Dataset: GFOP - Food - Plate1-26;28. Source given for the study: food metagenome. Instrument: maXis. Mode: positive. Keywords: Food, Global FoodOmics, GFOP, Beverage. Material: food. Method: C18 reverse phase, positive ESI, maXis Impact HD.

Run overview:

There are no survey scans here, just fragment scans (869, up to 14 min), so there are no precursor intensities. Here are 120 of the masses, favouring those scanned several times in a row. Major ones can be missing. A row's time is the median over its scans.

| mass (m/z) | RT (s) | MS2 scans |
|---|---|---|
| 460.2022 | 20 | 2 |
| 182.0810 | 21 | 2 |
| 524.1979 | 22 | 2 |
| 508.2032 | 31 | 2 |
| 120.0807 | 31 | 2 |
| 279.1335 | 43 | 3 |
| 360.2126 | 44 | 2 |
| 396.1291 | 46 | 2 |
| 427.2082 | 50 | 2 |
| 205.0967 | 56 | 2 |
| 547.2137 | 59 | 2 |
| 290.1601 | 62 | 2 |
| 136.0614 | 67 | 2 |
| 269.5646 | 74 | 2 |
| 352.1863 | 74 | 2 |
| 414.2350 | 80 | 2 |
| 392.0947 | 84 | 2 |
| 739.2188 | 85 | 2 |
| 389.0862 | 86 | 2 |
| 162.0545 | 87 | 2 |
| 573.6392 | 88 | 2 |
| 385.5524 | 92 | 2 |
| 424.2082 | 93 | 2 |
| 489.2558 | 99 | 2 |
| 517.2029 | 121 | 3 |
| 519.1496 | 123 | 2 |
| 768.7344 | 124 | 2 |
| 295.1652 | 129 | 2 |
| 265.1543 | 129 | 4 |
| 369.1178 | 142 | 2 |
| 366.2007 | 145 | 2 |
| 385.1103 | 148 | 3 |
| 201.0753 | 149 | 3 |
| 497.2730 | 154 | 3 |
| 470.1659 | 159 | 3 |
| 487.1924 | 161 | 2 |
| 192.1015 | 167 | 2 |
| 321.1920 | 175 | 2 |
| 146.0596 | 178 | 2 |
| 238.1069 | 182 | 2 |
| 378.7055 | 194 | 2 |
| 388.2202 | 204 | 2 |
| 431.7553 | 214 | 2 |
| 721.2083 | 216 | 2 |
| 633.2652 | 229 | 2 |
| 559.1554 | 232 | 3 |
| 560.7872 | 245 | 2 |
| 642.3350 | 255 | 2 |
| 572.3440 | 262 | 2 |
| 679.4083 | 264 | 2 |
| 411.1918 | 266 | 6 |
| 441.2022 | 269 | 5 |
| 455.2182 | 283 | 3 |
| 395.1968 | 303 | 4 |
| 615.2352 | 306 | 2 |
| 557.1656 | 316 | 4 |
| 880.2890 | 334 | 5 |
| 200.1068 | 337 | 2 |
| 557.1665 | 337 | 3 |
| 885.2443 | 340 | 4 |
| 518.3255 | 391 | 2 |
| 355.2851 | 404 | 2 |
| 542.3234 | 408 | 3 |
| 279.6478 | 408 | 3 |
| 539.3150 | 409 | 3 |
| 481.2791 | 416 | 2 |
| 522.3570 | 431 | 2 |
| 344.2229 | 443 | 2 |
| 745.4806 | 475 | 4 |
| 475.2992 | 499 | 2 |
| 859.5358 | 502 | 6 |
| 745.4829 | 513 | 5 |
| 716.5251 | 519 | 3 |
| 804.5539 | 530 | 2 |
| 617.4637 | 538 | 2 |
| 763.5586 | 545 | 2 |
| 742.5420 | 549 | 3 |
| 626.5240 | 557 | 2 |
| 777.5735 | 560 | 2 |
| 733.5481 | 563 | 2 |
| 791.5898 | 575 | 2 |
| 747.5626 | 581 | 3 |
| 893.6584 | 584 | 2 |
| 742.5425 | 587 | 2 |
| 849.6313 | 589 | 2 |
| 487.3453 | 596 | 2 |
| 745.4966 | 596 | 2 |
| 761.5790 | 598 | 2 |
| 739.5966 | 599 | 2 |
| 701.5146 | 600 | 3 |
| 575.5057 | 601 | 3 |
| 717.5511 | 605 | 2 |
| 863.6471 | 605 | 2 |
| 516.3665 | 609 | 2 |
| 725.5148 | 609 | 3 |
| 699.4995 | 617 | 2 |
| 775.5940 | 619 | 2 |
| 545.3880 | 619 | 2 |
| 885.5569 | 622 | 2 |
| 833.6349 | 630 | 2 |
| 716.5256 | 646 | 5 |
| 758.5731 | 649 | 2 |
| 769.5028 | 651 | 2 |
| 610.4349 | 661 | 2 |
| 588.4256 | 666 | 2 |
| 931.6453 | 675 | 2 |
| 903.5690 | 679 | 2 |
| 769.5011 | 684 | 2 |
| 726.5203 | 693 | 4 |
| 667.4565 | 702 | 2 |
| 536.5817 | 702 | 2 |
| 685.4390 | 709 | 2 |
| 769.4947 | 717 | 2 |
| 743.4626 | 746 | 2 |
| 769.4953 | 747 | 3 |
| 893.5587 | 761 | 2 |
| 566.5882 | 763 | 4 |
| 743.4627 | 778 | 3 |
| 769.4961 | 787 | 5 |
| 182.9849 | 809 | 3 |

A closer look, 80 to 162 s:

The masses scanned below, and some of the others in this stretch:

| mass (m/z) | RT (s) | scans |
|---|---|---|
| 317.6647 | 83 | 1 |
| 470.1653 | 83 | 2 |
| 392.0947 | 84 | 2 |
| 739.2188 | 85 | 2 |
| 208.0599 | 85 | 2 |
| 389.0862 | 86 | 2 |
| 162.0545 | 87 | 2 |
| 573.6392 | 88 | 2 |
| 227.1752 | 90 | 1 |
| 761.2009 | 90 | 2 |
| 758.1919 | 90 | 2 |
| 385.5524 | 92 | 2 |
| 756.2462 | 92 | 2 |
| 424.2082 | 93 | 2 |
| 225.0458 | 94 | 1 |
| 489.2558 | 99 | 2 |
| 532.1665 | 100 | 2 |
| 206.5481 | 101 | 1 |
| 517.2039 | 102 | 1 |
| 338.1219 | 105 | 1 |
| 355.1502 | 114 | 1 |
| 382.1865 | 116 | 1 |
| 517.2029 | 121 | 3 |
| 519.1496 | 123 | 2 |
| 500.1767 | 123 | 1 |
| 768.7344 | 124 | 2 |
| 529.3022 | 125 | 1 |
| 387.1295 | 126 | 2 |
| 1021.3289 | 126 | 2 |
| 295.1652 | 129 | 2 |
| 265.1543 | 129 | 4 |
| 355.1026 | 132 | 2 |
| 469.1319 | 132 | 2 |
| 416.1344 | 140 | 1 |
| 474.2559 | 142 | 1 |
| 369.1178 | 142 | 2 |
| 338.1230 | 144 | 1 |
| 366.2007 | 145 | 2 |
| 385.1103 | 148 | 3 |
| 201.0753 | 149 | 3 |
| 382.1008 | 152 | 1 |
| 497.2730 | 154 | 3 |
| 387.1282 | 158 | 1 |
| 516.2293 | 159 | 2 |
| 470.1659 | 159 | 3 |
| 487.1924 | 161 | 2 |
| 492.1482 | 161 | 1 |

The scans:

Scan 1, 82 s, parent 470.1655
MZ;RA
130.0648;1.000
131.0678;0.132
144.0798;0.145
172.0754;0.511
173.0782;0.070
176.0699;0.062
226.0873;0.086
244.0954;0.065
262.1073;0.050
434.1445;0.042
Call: Ion C21H28NO11+, likely [M+H]+ of C21H27NO11; structure open.
Structure candidates for C21H27NO11 [M+H]+, most likely first:
O=C(Cc1cn(C2OC(CO)C(O)C2O)c2ccccc12)OCC1OC(O)C(O)C(O)C1O (in silico) (0.09)
O=C(O)Cc1cn(C2OCC(O)C(O)C2OC2OC(CO)C(O)C(O)C2O)c2ccccc12 (0.04)
O=C(Cc1cn(C2OC(CO)C(O)C2O)c2ccccc12)OC1OC(CO)C(O)C(O)C1O (in silico) (0.03)
none of these (0.84)
Peak formulas, by exact mass:
130.0648: C9H8N+
144.0798: C10H10N+
172.0754: C11H10NO+
176.0699: C10H10NO2+
226.0873: C14H12NO2+
244.0954: C14H14NO3+
262.1073: C14H16NO4+
434.1445: C21H24NO9+

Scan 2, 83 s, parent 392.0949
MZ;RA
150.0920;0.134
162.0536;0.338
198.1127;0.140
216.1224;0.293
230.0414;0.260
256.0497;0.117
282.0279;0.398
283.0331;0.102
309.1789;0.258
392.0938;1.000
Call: The ion is C16H19NNaO9+. Another ion of the same compound would help confirm this.

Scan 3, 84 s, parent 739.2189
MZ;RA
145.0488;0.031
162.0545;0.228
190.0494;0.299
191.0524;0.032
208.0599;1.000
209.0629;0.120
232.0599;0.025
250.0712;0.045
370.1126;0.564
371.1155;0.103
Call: The ion is C32H39N2O18+.
Peak formulas, by exact mass:
162.0545: C9H8NO2+
190.0494: C10H8NO3+
208.0599: C10H10NO4+
250.0712: C12H12NO5+
370.1126: C16H20NO9+

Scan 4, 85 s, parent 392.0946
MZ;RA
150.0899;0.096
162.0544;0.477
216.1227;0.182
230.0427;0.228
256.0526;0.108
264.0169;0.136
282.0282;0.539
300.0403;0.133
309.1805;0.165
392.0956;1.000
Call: The ion is C16H19NNaO9+. Another ion of the same compound would help confirm this.

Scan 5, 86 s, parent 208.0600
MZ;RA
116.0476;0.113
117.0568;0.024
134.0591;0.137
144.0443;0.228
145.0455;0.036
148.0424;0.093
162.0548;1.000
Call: The ion is C10H10NO4+.
Peak formulas, by exact mass:
134.0591: C8H8NO+
144.0443: C9H6NO+
162.0548: C9H8NO2+

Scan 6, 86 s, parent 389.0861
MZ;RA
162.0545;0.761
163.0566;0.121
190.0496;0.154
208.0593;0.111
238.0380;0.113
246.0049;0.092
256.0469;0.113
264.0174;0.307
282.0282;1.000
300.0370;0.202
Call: Ranked ion formulas (unconfirmed): C17H17ClF3N2O3+, score 0.17. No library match.

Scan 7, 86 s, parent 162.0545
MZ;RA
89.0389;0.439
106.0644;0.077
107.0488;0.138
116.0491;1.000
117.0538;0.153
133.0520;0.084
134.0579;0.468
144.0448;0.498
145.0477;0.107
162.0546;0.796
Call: The ion is C9H8NO2+. Class: Quinolines and derivatives. May be an in-source fragment.
Peak formulas, by exact mass:
89.0389: C7H5+
106.0644: C7H8N+
107.0488: C7H7O+
116.0491: C8H6N+
144.0448: C9H6NO+
162.0546: C9H8NO2+ precursor

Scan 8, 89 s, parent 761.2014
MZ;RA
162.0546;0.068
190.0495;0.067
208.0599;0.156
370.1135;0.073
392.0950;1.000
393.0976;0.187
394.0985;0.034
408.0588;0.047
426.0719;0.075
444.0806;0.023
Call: The ion is C32H38N2NaO18+. Another ion of the same compound would help confirm this.
Peak formulas, by exact mass:
162.0546: C9H8NO2+
190.0495: C10H8NO3+
208.0599: C10H10NO4+
370.1135: C16H20NO9+
426.0719: C10H20NO17+

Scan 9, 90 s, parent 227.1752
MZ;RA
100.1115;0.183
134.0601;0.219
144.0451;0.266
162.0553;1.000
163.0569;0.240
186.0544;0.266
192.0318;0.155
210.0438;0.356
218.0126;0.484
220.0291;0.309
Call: Ion formula probably C12H23N2O2+. Much of the strong signal is not assigned to this ion.

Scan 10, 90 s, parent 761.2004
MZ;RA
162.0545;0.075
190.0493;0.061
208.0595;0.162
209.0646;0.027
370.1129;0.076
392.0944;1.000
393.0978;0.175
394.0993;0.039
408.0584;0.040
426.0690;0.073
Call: Ion formula probably C32H38N2NaO18+. Another ion of the same compound would help confirm this.
Peak formulas, by exact mass:
162.0545: C9H8NO2+
190.0493: C10H8NO3+
208.0595: C10H10NO4+

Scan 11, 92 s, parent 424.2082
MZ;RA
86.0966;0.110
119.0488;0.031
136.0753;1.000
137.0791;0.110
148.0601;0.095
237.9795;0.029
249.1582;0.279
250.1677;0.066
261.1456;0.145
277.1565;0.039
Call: Ion C20H30N3O7+, likely [M+H]+ of C20H29N3O7; structure open.
Structure candidates for C20H29N3O7 [M+H]+, most likely first:
Tyr-Leu-Glu, CC(C)CC(NC(=O)C(N)Cc1ccc(O)cc1)C(=O)NC(CCC(=O)O)C(=O)O (0.49)
Tyr-Ile-Glu, CCC(C)C(NC(=O)C(N)Cc1ccc(O)cc1)C(=O)NC(CCC(=O)O)C(=O)O (0.05)
none of these (0.46)
Peak formulas, by exact mass:
86.0966: C5H12N+
136.0753: C8H10NO+
148.0601: C5H10NO4+
249.1582: C14H21N2O2+
261.1456: C11H21N2O5+

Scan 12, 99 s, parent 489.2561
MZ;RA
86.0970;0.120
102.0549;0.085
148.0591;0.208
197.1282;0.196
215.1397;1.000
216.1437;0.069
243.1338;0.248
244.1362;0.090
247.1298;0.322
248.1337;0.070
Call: Ion C21H37N4O9+, likely [M+H]+ of C21H36N4O9; structure open. Class: Polypeptides.
Peak formulas, by exact mass:
86.0970: C5H12N+
102.0549: C4H8NO2+
197.1282: C10H17N2O2+
215.1397: C10H19N2O3+
243.1338: C11H19N2O4+
247.1298: C10H19N2O5+

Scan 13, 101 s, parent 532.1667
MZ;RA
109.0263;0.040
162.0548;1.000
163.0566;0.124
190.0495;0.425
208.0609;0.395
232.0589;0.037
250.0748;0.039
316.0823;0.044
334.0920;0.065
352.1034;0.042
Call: Ion C22H30NO14+, likely [M+H]+ of C22H29NO14; structure open.
Peak formulas, by exact mass:
162.0548: C9H8NO2+
190.0495: C10H8NO3+
208.0609: C10H10NO4+
334.0920: C16H16NO7+
352.1034: C16H18NO8+

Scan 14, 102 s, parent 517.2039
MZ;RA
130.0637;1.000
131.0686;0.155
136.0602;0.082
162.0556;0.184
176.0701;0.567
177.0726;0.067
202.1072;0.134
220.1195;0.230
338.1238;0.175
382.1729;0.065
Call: The ion is C22H33N2O12+.
Peak formulas, by exact mass:
136.0602: C4H10NO4+
162.0556: C9H8NO2+
176.0701: C10H10NO2+
202.1072: C9H16NO4+
220.1195: C12H16N2O2+•
338.1238: C16H20NO7+

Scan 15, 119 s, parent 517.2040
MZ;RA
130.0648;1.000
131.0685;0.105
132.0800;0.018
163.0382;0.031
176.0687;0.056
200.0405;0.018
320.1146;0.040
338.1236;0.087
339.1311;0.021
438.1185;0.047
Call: [M+NH4]+ of C22H29NO12; a weak lead is O=C(Cc1c[nH]c2ccccc12)OC1C(O)C(O)C(O)C(OC2OC(CO)C(O)C(O)C2O)C1O or something close to it. Class: Indoles and derivatives.
Structure candidates for C22H29NO12 [M+NH4]+, most likely first:
O=C(Cc1c[nH]c2ccccc12)OC1C(O)C(O)C(O)C(OC2OC(CO)C(O)C(O)C2O)C1O (0.18)
O=C(Cc1c[nH]c2ccccc12)OC1C(O)C(O)C(OC2OC(CO)C(O)C(O)C2O)C(O)C1O (0.09)
O=C(Cc1c[nH]c2ccccc12)OC1C(O)C(O)C(O)C(O)C1OC1OC(CO)C(O)C(O)C1O (0.03)
none of these (0.70)
Peak formulas, by exact mass:
130.0648: C9H8N+
338.1236: C16H20NO7+

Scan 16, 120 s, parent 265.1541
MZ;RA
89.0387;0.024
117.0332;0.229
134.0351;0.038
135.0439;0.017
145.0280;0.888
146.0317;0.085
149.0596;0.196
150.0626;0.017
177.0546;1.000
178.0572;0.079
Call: Neutral formula C14H20N2O3 ([M+H]+); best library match Feruloylputrescine, SMILES COc1cc(C=CC(=O)NCCCCN)ccc1O.
Peak formulas, by exact mass:
89.0387: C7H5+
117.0332: C8H5O+
135.0439: C8H7O2+
145.0280: C9H5O2+
149.0596: C9H9O2+ (*C=Cc1ccc(O)c(OC)c1)
177.0546: C10H9O3+ feruloyl acylium

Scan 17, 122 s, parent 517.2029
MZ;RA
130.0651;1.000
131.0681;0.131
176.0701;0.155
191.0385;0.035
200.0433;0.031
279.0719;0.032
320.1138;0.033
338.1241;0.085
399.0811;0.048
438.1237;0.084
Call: Ion C22H33N2O12+, likely [M+NH4]+ of C22H29NO12; structure open.
Structure candidates for C22H29NO12 [M+NH4]+, most likely first:
O=C(Cc1c[nH]c2ccccc12)OC1C(O)C(O)C(O)C(OC2OC(CO)C(O)C(O)C2O)C1O (0.10)
O=C(Cc1c[nH]c2ccccc12)OC1C(O)C(O)C(OC2OC(CO)C(O)C(O)C2O)C(O)C1O (0.06)
none of these (0.84)
Peak formulas, by exact mass:
130.0651: C9H8N+
176.0701: C10H10NO2+
338.1241: C16H20NO7+

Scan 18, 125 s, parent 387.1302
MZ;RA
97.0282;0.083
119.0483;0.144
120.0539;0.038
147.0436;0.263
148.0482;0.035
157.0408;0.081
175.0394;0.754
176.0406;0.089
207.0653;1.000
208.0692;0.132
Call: Ion C17H23O10+, likely [M+H]+ of C17H22O10; structure open. Class: Cinnamic acids and derivatives.
Structure candidates for C17H22O10 [M+H]+, most likely first:
COc1cc(C=CC(=O)OCC2OC(O)C(O)C(O)C2O)cc(OC)c1O (0.11)
Sinapoylhexoside, COc1cc(C=CC(=O)OC2OC(CO)C(O)C(O)C2O)cc(OC)c1O (0.10)
none of these (0.79)
Peak formulas, by exact mass:
97.0282: C5H5O2+
119.0483: C8H7O+
147.0436: C9H7O2+
175.0394: C10H7O3+
207.0653: C11H11O4+

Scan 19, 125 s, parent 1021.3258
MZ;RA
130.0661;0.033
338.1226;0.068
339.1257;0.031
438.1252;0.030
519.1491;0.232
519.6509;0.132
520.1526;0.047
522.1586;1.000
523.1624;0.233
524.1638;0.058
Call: The ion is C44H58N2NaO24+. Another ion of the same compound would help confirm this. Much of the strong signal is not assigned to this ion.

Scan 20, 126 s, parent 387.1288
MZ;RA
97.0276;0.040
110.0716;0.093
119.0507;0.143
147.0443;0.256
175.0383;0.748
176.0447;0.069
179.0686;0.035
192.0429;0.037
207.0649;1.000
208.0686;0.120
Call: Ion C17H23O10+, likely [M+H]+ of C17H22O10; structure open. Class: Cinnamic acids and derivatives.
Structure candidates for C17H22O10 [M+H]+, most likely first:
COc1cc(C=CC(=O)OCC2OC(O)C(O)C(O)C2O)cc(OC)c1O (0.11)
Sinapoylhexoside, COc1cc(C=CC(=O)OC2OC(CO)C(O)C(O)C2O)cc(OC)c1O (0.10)
none of these (0.79)
Peak formulas, by exact mass:
97.0276: C5H5O2+
147.0443: C9H7O2+
175.0383: C10H7O3+
207.0649: C11H11O4+

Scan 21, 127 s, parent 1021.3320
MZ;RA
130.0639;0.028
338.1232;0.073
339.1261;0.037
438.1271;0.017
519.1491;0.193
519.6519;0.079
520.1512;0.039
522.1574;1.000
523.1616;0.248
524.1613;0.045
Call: Ion formula probably C44H58N2NaO24+. Another ion of the same compound would help confirm this. Much of the strong signal is not assigned to this ion.

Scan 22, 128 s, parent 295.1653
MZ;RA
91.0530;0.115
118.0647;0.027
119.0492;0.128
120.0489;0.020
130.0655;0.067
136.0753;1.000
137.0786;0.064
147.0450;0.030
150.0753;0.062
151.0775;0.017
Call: H-Tyr-Leu-OH, CC(C)CC(NC(=O)C(N)Cc1ccc(O)cc1)C(=O)O or a close isomer (C15H22N2O4, [M+H]+).
Structure candidates for C15H22N2O4 [M+H]+, most likely first:
H-Tyr-Leu-OH, CC(C)CC(NC(=O)C(N)Cc1ccc(O)cc1)C(=O)O (0.40)
H-Tyr-Ile-OH, CCC(C)C(NC(=O)C(N)Cc1ccc(O)cc1)C(=O)O (0.09)
none of these (0.51)
Peak formulas, by exact mass:
91.0530: C7H7+
119.0492: C8H7O+
130.0655: C9H8N+
136.0753: C8H10NO+
150.0753: C5H12NO4+

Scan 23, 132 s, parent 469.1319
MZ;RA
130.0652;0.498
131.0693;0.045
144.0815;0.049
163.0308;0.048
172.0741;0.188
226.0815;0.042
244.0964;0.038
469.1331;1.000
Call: Fragments with one fitting formula: 144.0815 C10H10N+, 130.0652 C9H8N+. Commonly read as 130.0652 (indole methylene), though other structures fit. No confident formula. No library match.

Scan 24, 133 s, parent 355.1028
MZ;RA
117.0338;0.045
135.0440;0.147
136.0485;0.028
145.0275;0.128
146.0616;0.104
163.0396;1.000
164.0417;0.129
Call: Level 2: Chlorogenic Acid | C16H18O9 | [M+H]+ | O=C(C=Cc1ccc(O)c(O)c1)OC1CC(O)(C(=O)O)CC(O)C1O Could also be Cryptochlorogenic acid (O=C(C=Cc1ccc(O)c(O)c1)OC1C(O)CC(O)(C(=O)O)CC1O).
Peak formulas, by exact mass:
117.0338: C8H5O+
135.0440: C8H7O2+
145.0275: C9H5O2+
163.0396: C9H7O3+

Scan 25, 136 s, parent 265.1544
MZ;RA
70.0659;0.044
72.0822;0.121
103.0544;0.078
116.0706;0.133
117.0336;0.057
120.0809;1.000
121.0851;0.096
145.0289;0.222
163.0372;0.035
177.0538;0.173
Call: Ion C14H21N2O3+, likely [M+H]+ of C14H20N2O3; structure open.
Structure candidates for C14H20N2O3 [M+H]+, most likely first:
Valylphenylalanine, CC(C)C(N)C(=O)NC(Cc1ccccc1)C(=O)O (0.28)
Feruloylputrescine, COc1cc(C=CC(=O)NCCCCN)ccc1O (0.11)
none of these (0.61)
Peak formulas, by exact mass:
70.0659: C4H8N+
103.0544: C8H7+
116.0706: C5H10NO2+
117.0336: C8H5O+
120.0809: C8H10N+
145.0289: C9H5O2+
177.0538: C10H9O3+

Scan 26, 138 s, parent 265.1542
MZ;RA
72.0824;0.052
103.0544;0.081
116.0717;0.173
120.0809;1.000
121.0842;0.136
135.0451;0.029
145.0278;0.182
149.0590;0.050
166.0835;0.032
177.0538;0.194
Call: Ion C14H21N2O3+, likely [M+H]+ of C14H20N2O3; structure open.
Structure candidates for C14H20N2O3 [M+H]+, most likely first:
Valylphenylalanine, CC(C)C(N)C(=O)NC(Cc1ccccc1)C(=O)O (0.28)
Feruloylputrescine, COc1cc(C=CC(=O)NCCCCN)ccc1O (0.11)
none of these (0.61)
Peak formulas, by exact mass:
103.0544: C8H7+
120.0809: C8H10N+
145.0278: C9H5O2+
149.0590: C9H9O2+
177.0538: C10H9O3+

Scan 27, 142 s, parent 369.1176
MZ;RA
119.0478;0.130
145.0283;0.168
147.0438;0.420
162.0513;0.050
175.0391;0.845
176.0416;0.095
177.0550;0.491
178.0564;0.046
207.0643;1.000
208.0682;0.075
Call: The ion is C17H21O9+. Class: Cinnamic acids and derivatives.
Peak formulas, by exact mass:
119.0478: C8H7O+
145.0283: C9H5O2+
147.0438: C9H7O2+
175.0391: C10H7O3+
177.0550: C10H9O3+
207.0643: C11H11O4+

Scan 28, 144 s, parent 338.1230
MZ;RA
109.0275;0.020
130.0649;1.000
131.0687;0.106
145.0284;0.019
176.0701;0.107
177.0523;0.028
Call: [M+H]+ of C16H19NO7; a weak lead is 1-DL-(Indole-3-acetyl)-myo-inositol, O=C(Cc1c[nH]c2ccccc12)OC1C(O)C(O)C(O)C(O)C1O or something close to it. Class: Indoles and derivatives.
Structure candidates for C16H19NO7 [M+H]+, most likely first:
1-DL-(Indole-3-acetyl)-myo-inositol, O=C(Cc1c[nH]c2ccccc12)OC1C(O)C(O)C(O)C(O)C1O (0.26)
Iaa-glucose, O=C(Cc1c[nH]c2ccccc12)OC1OC(CO)C(O)C(O)C1O (0.15)
none of these (0.59)
Peak formulas, by exact mass:
130.0649: C9H8N+
176.0701: C10H10NO2+

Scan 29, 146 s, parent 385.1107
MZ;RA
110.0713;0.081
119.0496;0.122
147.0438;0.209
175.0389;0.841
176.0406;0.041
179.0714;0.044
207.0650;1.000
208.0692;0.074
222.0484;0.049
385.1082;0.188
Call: Ion C17H21O10+, likely [M+H]+ of C17H20O10; structure open. Class: Cinnamic acids and derivatives.
Structure candidates for C17H20O10 [M+H]+, most likely first:
6-O-sinapoyl-glucono-1,5-lactone, COc1cc(C=CC(=O)OCC2OC(=O)C(O)C(O)C2O)cc(OC)c1O (0.15)
none of these (0.85)
Peak formulas, by exact mass:
119.0496: C8H7O+
147.0438: C9H7O2+
175.0389: C10H7O3+
207.0650: C11H11O4+
385.1082: C17H21O10+ precursor

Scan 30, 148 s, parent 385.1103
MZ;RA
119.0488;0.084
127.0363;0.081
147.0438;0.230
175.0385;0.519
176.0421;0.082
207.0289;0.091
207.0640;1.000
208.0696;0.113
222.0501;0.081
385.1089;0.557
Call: No confident formula. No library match.

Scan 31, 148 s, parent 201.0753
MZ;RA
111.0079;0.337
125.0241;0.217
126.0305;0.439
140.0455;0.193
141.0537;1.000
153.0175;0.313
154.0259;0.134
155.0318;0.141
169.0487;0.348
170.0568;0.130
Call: The ion is C9H13O5+.
Peak formulas, by exact mass:
111.0079: C5H3O3+
125.0241: C6H5O3+
126.0305: C6H6O3+•
140.0455: C7H8O3+•
141.0537: C7H9O3+
153.0175: C7H5O4+
154.0259: C7H6O4+•
169.0487: C8H9O4+
170.0568: C8H10O4+•

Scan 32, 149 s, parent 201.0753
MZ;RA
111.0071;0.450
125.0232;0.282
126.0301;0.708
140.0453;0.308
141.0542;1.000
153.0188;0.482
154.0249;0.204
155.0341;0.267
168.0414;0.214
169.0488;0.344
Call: The ion is C9H13O5+.
Peak formulas, by exact mass:
111.0071: C5H3O3+
125.0232: C6H5O3+
126.0301: C6H6O3+•
141.0542: C7H9O3+
153.0188: C7H5O4+
155.0341: C7H7O4+
168.0414: C8H8O4+•
169.0488: C8H9O4+

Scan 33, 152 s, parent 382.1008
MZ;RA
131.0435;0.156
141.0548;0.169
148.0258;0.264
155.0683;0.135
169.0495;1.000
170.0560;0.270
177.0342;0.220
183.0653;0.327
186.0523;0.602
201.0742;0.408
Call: Ranked ion formulas (unconfirmed): C12H21N3O9P+, score 0.19. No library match.

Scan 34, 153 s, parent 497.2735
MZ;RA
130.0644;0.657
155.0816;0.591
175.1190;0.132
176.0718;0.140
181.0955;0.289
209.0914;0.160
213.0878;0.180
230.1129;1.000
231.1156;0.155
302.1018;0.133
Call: Ion C22H37N6O7+, likely [M+H]+ of C22H36N6O7; structure open. Class: Polypeptides.
Structure candidates for C22H36N6O7 [M+H]+, most likely first:
CCC(C)C(NC(=O)C1CCCN1C(=O)CN)C(=O)N1CCCC1C(=O)NC(CC(N)=O)C(=O)O (0.13)
CC(C)CC(NC(=O)C1CCCN1C(=O)CN)C(=O)N1CCCC1C(=O)NC(CC(N)=O)C(=O)O (in silico) (0.09)
none of these (0.78)
Peak formulas, by exact mass:
130.0644: C9H8N+
155.0816: C7H11N2O2+
175.1190: C6H15N4O2+
209.0914: C10H13N2O3+
230.1129: C9H16N3O4+

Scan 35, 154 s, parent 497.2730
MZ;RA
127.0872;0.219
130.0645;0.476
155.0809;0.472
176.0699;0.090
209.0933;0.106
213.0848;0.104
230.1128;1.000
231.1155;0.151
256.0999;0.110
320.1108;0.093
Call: Ion C22H37N6O7+, likely [M+H]+ of C22H36N6O7; structure open. Class: Polypeptides.
Structure candidates for C22H36N6O7 [M+H]+, most likely first:
CCC(C)C(NC(=O)C1CCCN1C(=O)CN)C(=O)N1CCCC1C(=O)NC(CC(N)=O)C(=O)O (0.13)
CC(C)CC(NC(=O)C1CCCN1C(=O)CN)C(=O)N1CCCC1C(=O)NC(CC(N)=O)C(=O)O (in silico) (0.09)
none of these (0.78)
Peak formulas, by exact mass:
127.0872: C6H11N2O+
130.0645: C9H8N+
155.0809: C7H11N2O2+
176.0699: C10H10NO2+
209.0933: C13H11N3+•
230.1128: C9H16N3O4+

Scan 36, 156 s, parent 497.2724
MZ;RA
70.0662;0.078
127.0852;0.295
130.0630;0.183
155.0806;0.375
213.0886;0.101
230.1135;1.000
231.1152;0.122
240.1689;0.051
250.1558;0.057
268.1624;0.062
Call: [M+H]+ of C22H36N6O7; a weak lead is CCC(C)C(NC(=O)C1CCCN1C(=O)CN)C(=O)N1CCCC1C(=O)NC(CC(N)=O)C(=O)O or something close to it.
Peak formulas, by exact mass:
70.0662: C4H8N+
155.0806: C7H11N2O2+
213.0886: C10H9N6+
230.1135: C9H16N3O4+
250.1558: C13H20N3O2+

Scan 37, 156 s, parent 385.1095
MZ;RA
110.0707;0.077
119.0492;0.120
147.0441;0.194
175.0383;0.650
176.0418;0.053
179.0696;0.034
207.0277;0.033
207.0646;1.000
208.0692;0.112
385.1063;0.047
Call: Ion C17H21O10+, likely [M+H]+ of C17H20O10; structure open. Class: Cinnamic acids and derivatives.
Structure candidates for C17H20O10 [M+H]+, most likely first:
6-O-sinapoyl-glucono-1,5-lactone, COc1cc(C=CC(=O)OCC2OC(=O)C(O)C(O)C2O)cc(OC)c1O (0.15)
none of these (0.85)
Peak formulas, by exact mass:
119.0492: C8H7O+
147.0441: C9H7O2+
175.0383: C10H7O3+
207.0646: C11H11O4+

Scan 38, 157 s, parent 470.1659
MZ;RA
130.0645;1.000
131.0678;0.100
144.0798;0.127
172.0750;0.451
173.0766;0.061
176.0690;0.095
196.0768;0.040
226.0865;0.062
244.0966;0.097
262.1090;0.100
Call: Ion C21H28NO11+, likely [M+H]+ of C21H27NO11; structure open.
Structure candidates for C21H27NO11 [M+H]+, most likely first:
O=C(Cc1cn(C2OC(CO)C(O)C2O)c2ccccc12)OCC1OC(O)C(O)C(O)C1O (in silico) (0.09)
O=C(O)Cc1cn(C2OCC(O)C(O)C2OC2OC(CO)C(O)C(O)C2O)c2ccccc12 (0.04)
O=C(Cc1cn(C2OC(CO)C(O)C2O)c2ccccc12)OC1OC(CO)C(O)C(O)C1O (in silico) (0.03)
none of these (0.84)
Peak formulas, by exact mass:
130.0645: C9H8N+
144.0798: C10H10N+
172.0750: C11H10NO+
196.0768: C13H10NO+
226.0865: C14H12NO2+
244.0966: C14H14NO3+

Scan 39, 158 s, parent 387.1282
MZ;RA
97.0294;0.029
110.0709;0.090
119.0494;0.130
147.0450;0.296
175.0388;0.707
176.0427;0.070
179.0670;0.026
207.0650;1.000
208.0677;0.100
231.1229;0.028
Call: Ion C17H23O10+, likely [M+H]+ of C17H22O10; structure open.
Structure candidates for C17H22O10 [M+H]+, most likely first:
COc1cc(C=CC(=O)OCC2OC(O)C(O)C(O)C2O)cc(OC)c1O (0.11)
Sinapoylhexoside, COc1cc(C=CC(=O)OC2OC(CO)C(O)C(O)C2O)cc(OC)c1O (0.10)
none of these (0.79)
Peak formulas, by exact mass:
119.0494: C8H7O+
147.0450: C9H7O2+
175.0388: C10H7O3+
207.0650: C11H11O4+

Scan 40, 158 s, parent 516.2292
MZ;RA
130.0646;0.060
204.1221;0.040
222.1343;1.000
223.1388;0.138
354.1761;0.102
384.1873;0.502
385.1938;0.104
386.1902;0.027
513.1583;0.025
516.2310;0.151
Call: [M+H]+ of C21H33N5O10; a weak lead is CC(CCNc1ncnc2c1ncn2C1OC(CO)C(O)C1O)COC1OC(CO)C(O)C(O)C1O or something close to it.
Peak formulas, by exact mass:
130.0646: C9H8N+
384.1873: C16H26N5O6+
516.2310: C21H34N5O10+ precursor

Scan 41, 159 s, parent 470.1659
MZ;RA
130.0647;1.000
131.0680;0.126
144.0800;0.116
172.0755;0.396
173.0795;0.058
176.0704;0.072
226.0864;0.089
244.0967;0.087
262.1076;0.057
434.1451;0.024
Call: Ion C21H28NO11+, likely [M+H]+ of C21H27NO11; structure open.
Structure candidates for C21H27NO11 [M+H]+, most likely first:
O=C(Cc1cn(C2OC(CO)C(O)C2O)c2ccccc12)OCC1OC(O)C(O)C(O)C1O (in silico) (0.09)
O=C(O)Cc1cn(C2OCC(O)C(O)C2OC2OC(CO)C(O)C(O)C2O)c2ccccc12 (0.04)
O=C(Cc1cn(C2OC(CO)C(O)C2O)c2ccccc12)OC1OC(CO)C(O)C(O)C1O (in silico) (0.03)
none of these (0.84)
Peak formulas, by exact mass:
130.0647: C9H8N+
144.0800: C10H10N+
172.0755: C11H10NO+
176.0704: C10H10NO2+
226.0864: C14H12NO2+
244.0967: C14H14NO3+
262.1076: C14H16NO4+

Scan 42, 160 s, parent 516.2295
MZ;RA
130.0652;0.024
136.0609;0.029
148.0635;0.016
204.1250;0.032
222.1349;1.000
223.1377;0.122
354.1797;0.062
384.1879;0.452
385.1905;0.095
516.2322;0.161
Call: [M+H]+ of C21H33N5O10; a weak lead is CC(CCNc1ncnc2c1ncn2C1OC(CO)C(O)C1O)COC1OC(CO)C(O)C(O)C1O or something close to it.
Peak formulas, by exact mass:
354.1797: C20H24N3O3+
384.1879: C16H26N5O6+
516.2322: C21H34N5O10+ precursor

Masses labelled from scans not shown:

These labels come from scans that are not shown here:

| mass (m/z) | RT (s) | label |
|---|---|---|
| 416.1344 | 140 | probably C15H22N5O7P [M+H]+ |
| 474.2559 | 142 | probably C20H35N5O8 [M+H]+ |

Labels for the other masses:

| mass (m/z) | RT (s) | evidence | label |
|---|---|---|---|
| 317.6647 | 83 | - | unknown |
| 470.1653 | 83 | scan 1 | probably C21H27NO11 [M+H]+ |
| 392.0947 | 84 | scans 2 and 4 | probably C16H19NNaO9+ |
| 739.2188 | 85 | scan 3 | C32H39N2O18+ |
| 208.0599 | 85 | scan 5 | C10H10NO4+ |
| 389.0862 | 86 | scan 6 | unknown |
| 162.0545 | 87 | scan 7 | C9H8NO2+ |
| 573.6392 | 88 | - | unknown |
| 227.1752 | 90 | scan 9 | tentatively C12H23N2O2+ (the spectrum may be mixed) |
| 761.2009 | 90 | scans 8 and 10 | probably C32H38N2NaO18+ |
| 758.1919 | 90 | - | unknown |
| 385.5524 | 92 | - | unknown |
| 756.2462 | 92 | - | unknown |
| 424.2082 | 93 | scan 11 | probably C20H29N3O7 [M+H]+ |
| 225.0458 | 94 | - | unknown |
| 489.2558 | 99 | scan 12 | probably C21H36N4O9 [M+H]+ |
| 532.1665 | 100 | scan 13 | probably C22H29NO14 [M+H]+ |
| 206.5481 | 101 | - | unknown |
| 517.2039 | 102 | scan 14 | C22H33N2O12+ |
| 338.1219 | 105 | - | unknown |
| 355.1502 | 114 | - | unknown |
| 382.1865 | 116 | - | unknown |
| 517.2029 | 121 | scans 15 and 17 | tentatively O=C(Cc1c[nH]c2ccccc12)OC1C(O)C(O)C(O)C(OC2OC(CO)C(O)C(O)C2O)C1O or an isomer, C22H29NO12 [M+NH4]+ |
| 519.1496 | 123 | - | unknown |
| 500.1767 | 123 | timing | probably [M+H]+ of the molecule that gives 517.2029 (C22H29NO12) |
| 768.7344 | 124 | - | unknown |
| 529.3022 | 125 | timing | probably [2M+H]+ of the molecule that gives 265.1543 (putatively Feruloylputrescine) |
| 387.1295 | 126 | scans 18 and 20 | probably C17H22O10 [M+H]+ |
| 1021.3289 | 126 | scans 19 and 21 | probably C44H58N2NaO24+ (the spectrum may be mixed) |
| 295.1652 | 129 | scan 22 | H-Tyr-Leu-OH or an isomer, C15H22N2O4 [M+H]+ |
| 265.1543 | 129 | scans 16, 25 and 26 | putatively Feruloylputrescine, C14H20N2O3 [M+H]+ |
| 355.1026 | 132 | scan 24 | putatively Chlorogenic Acid or an isomer, C16H18O9 [M+H]+ |
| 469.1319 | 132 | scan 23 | unknown |
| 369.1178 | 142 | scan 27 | C17H21O9+ |
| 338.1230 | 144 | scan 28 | tentatively 1-DL-(Indole-3-acetyl)-myo-inositol or an isomer, C16H19NO7 [M+H]+ |
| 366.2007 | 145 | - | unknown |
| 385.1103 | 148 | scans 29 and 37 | probably C17H20O10 [M+H]+ |
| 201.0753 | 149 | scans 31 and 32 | C9H13O5+ |
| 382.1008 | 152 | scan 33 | unknown |
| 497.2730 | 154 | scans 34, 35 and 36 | tentatively CCC(C)C(NC(=O)C1CCCN1C(=O)CN)C(=O)N1CCCC1C(=O)NC(CC(N)=O)C(=O)O or an isomer, C22H36N6O7 [M+H]+ |
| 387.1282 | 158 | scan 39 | probably C17H22O10 [M+H]+ |
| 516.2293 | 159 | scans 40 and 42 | tentatively CC(CCNc1ncnc2c1ncn2C1OC(CO)C(O)C1O)COC1OC(CO)C(O)C(O)C1O or an isomer, C21H33N5O10 [M+H]+ |
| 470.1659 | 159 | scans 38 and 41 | probably C21H27NO11 [M+H]+ |
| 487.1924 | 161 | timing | probably [M+NH4]+ of the molecule that gives 470.1659 (C21H27NO11) |
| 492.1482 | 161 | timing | probably [M+Na]+ of the molecule that gives 470.1659 (C21H27NO11) |

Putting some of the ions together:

- At 121 s, 2 masses probably come from one molecule, tentatively O=C(Cc1c[nH]c2ccccc12)OC1C(O)C(O)C(O)C(OC2OC(CO)C(O)C(O)C2O)C1O or an isomer (C22H29NO12): 517.2029 [M+NH4]+ and 500.1767 [M+H]+.
- At 129 s, 2 masses probably come from one molecule, putatively Feruloylputrescine (C14H20N2O3): 265.1543 [M+H]+ and 529.3022 [2M+H]+.
- At 159 s, 3 masses probably come from one molecule, C21H27NO11: 470.1659 [M+H]+, 492.1482 [M+Na]+ and 487.1924 [M+NH4]+.